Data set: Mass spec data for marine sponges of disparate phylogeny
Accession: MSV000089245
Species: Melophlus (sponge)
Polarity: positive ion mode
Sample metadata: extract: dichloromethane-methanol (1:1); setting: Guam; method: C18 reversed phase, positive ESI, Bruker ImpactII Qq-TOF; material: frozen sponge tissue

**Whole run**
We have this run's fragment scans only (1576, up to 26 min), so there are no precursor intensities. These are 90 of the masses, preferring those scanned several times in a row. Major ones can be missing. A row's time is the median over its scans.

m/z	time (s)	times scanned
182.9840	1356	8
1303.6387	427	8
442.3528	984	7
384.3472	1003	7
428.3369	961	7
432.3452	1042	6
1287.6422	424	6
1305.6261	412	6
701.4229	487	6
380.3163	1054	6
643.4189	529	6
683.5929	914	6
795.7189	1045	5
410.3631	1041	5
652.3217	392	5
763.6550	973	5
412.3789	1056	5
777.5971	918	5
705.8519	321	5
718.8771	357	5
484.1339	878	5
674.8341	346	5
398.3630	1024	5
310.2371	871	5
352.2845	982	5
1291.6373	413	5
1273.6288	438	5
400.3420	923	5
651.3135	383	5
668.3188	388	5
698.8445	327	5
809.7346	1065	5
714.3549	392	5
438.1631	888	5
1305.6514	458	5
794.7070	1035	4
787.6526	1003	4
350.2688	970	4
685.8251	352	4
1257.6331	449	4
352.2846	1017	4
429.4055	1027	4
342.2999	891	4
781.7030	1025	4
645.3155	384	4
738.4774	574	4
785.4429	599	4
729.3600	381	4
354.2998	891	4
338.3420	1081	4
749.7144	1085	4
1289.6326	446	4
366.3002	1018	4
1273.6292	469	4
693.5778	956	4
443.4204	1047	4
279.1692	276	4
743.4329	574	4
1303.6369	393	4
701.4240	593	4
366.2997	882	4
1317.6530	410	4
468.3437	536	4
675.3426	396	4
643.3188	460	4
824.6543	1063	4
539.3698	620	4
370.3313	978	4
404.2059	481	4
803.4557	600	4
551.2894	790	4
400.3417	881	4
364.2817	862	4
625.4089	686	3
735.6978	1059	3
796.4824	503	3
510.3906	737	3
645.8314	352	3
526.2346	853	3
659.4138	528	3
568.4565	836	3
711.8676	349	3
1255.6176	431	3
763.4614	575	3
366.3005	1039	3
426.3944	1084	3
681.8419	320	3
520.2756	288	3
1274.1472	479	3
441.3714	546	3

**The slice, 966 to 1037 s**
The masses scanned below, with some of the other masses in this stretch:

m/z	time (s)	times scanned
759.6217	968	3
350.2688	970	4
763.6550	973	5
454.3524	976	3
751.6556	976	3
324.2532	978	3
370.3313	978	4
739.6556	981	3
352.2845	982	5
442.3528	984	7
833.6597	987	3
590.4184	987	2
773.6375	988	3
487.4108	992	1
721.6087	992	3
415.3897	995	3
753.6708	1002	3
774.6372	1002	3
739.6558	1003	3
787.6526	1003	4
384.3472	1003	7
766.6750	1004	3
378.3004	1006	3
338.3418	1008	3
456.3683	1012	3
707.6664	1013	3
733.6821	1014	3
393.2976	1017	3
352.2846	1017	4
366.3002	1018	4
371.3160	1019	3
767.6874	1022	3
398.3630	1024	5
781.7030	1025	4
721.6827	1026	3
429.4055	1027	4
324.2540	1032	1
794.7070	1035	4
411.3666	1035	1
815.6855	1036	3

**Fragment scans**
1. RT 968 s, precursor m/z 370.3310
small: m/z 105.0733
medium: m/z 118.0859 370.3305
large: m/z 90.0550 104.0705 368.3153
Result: Assigned product ions: 118.0859 C5H12NO2+, 104.0705 C4H10NO2+, 90.0550 C3H8NO2+. Ion C22H44NO3+, likely [M+H]+ of C22H43NO3; structure open. (p = 0.99)

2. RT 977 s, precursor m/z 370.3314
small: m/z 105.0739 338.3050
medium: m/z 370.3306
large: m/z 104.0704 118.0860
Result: Peaks explained: 118.0860 C5H12NO2+, 104.0704 C4H10NO2+. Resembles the [M+H]+ spectrum of FA 18:1 amide of valine (m/z 382.3316); the precursor differs by -C. Likely C22H43NO3, observed as [M+H]+. The formula is firmer than the structure.

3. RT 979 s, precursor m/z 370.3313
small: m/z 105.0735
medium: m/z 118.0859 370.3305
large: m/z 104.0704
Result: Assigned ions: 118.0859 C5H12NO2+, 104.0704 C4H10NO2+. Ion C22H44NO3+, likely [M+H]+ of C22H43NO3; structure open. (p = 0.99)

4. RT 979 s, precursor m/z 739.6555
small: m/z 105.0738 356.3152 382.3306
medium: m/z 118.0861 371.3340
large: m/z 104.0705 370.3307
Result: Elutes with scan 1, and the two masses fit one molecule, C22H43NO3, as [M+H]+ there and [2M+H]+ here. That would make the ion C44H87N2O6+.

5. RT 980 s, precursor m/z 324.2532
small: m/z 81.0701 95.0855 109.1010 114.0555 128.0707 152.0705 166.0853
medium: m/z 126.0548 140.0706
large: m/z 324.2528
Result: Ion C19H34NO3+, likely [M+H]+ of C19H33NO3; structure open. (p = 0.94). Likely class: Pyrrolidines.
Candidates for C19H33NO3 [M+H]+, with the chance of each: 0.15 Melophlin O, CCC(C)CCCCCCCCC(O)=C1C(=O)C(C)N(C)C1=O; 0.12 Melophlin N, CC(C)CCCCCCCCCC(O)=C1C(=O)C(C)N(C)C1=O; 0.09 Melophlin C, CCCCCCCC(C)CCCC(O)=C1C(=O)C(C)N(C)C1=O; 0.06 melophlin B, CCCCCCCCC(C)CCC(O)=C1C(=O)C(C)N(C)C1=O; 0.58 none of these

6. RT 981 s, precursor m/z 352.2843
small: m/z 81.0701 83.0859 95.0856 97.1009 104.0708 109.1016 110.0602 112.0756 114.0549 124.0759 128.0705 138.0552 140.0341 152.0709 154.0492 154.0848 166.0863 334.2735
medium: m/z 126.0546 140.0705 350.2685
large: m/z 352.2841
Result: Assigned ions: 166.0863 C9H12NO2+, 152.0709 C8H10NO2+, 140.0705 C7H10NO2+, 128.0705 C6H10NO2+, 126.0546 C6H8NO2+, 95.0856 C7H11+. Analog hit: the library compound | CCCCCCCCCCCCCCCC(=O)c1c(O)c(C)n(C)c1O | [M+H]+ | delta -14.0157 | -CH2. Likely C21H37NO3, observed as [M+H]+. The formula is firmer than the structure.

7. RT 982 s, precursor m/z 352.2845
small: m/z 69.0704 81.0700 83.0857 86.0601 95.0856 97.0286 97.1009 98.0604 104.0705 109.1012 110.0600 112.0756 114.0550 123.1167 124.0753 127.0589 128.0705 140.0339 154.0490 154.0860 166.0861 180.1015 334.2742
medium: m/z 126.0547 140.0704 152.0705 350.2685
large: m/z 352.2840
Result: Level 3: related to the [M+H]+ ion of a known compound, CCCCCCCCCCCCCCCC(=O)c1c(O)c(C)n(C)c1O, with -CH2 (-14.0157 Da). Ion C21H38NO3+, neutral C21H37NO3. Most simply one CH2 fewer (demethylated form or lower homolog), position undetermined.

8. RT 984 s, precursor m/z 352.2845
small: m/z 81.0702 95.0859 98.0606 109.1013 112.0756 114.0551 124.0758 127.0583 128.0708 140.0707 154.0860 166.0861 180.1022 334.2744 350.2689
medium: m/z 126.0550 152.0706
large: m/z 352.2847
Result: Peaks explained: 152.0706 C8H10NO2+, 126.0550 C6H8NO2+, 114.0551 C5H8NO2+. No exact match. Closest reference: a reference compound, CCCCCCCCCCCCCC(=O)c1c(O)c(C)n(C)c1O ([M+H]+ 338.2690), shifted by +14.0157 (+CH2). Likely C21H37NO3, observed as [M+H]+. Reads as one more CH2 (methylated form or homolog).

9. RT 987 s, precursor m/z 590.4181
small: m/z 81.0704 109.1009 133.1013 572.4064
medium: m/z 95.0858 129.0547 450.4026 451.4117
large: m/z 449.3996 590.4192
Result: The ion is C31H61NO7P+. (p = 0.95)

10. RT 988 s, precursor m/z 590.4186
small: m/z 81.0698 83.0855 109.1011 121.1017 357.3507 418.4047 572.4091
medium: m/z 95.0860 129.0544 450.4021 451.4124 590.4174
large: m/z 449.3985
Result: Fragments: 451.4124 C29H55O3+, 449.3985 C29H53O3+, 129.0544 C6H9O3+. The ion is C31H61NO7P+. (p = 0.95) Likely class: Glycerophospholipids.

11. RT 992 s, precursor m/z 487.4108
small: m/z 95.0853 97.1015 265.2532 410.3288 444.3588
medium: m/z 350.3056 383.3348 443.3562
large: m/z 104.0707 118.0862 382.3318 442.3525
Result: Assigned ions: 442.3525 C25H48NO5+, 382.3318 C23H44NO3+, 265.2532 C18H33O+, 118.0862 C5H12NO2+, 104.0707 C4H10NO2+, 97.1015 C7H13+. Best ion formula, uncertain: C27H55N2O5+. (p = 0.51)

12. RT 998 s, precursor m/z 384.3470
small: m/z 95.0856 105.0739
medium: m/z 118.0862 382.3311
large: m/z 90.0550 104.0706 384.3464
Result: The ion is C23H46NO3+. (p = 1.00) Likely class: Carboxylic acids and derivatives.

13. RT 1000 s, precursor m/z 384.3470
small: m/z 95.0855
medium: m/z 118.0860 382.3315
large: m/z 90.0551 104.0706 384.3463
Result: Assigned ions: 118.0860 C5H12NO2+, 104.0706 C4H10NO2+, 95.0855 C7H11+, 90.0551 C3H8NO2+. The ion is C23H46NO3+. (p = 1.00)

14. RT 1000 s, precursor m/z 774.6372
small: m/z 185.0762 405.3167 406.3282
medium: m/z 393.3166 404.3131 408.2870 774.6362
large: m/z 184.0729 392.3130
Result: [M+H]+ of PC O-36:1, C44H88NO7P (rule-based lipid annotation).

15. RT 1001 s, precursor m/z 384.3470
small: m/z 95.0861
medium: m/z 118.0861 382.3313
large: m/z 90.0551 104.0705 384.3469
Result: Assigned ions: 118.0861 C5H12NO2+, 104.0705 C4H10NO2+, 95.0861 C7H11+, 90.0551 C3H8NO2+. The ion is C23H46NO3+. (p = 1.00) Likely class: Carboxylic acids and derivatives.

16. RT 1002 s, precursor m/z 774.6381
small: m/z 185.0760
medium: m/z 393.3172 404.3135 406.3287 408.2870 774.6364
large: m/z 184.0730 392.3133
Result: Fragments: 406.3287 C25H44NO3+, 392.3133 C24H42NO3+, 184.0730 C5H15NO4P+. Level 3: PC O-36:1 | C44H88NO7P | [M+H]+.

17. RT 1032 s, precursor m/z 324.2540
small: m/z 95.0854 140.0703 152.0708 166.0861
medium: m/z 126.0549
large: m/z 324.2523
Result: Assigned product ions: 140.0703 C7H10NO2+, 126.0549 C6H8NO2+. Ion C19H34NO3+, likely [M+H]+ of C19H33NO3; structure open. (p = 0.88).
Candidates for C19H33NO3 [M+H]+, with the chance of each: 0.05 melophlin B, CCCCCCCCC(C)CCC(O)=C1C(=O)C(C)N(C)C1=O; 0.05 CC(C)CCCCCCCCCCC(O)=C1C(=O)CN(C)C1=O; 0.04 Melophlin C, CCCCCCCC(C)CCCC(O)=C1C(=O)C(C)N(C)C1=O; 0.86 none of these

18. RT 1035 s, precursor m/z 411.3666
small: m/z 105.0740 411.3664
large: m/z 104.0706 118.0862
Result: Ion C25H48NO3+, likely [M+H]+ of C25H47NO3; structure open. The selected precursor is its M+1 isotope peak. (p = 0.78)

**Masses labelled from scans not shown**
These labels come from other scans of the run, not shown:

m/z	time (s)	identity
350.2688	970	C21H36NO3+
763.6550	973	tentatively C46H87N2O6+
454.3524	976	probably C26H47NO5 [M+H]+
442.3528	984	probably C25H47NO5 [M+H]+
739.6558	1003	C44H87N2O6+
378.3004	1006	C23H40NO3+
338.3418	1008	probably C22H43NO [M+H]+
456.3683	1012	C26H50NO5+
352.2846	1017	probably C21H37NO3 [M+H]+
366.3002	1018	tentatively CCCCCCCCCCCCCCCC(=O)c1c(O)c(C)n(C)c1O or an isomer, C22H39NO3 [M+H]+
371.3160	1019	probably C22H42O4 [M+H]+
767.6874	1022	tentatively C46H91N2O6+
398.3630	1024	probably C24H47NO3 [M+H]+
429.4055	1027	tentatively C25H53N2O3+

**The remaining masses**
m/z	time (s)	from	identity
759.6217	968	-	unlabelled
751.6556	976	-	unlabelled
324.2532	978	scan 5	probably C19H33NO3 [M+H]+
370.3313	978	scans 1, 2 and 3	probably C22H43NO3 [M+H]+
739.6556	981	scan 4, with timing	probably [2M+H]+ of the molecule that gives 370.3313 (C22H43NO3)
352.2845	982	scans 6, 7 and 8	probably C21H37NO3 [M+H]+
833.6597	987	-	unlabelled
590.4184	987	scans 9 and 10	C31H61NO7P+
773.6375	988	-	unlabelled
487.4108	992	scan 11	tentatively C27H55N2O5+
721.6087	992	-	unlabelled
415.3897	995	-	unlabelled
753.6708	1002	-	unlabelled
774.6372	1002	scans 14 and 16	PC O-36:1, C44H88NO7P [M+H]+
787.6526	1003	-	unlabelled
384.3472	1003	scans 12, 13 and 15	C23H46NO3+
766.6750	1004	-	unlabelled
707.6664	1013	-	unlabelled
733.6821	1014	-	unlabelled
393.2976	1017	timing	probably [M+Na]+ of the molecule that gives 371.3160 (C22H42O4)
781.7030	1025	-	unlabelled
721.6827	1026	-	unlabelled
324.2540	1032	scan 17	probably C19H33NO3 [M+H]+
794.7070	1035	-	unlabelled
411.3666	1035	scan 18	perhaps an isotope peak of C25H48NO3+
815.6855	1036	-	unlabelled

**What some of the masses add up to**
- At 978 s, 2 masses probably come from one molecule, C22H43NO3: 370.3313 [M+H]+ and 739.6556 [2M+H]+.
- At 1019 s, 2 masses probably come from one molecule, C22H42O4: 371.3160 [M+H]+ and 393.2976 [M+Na]+.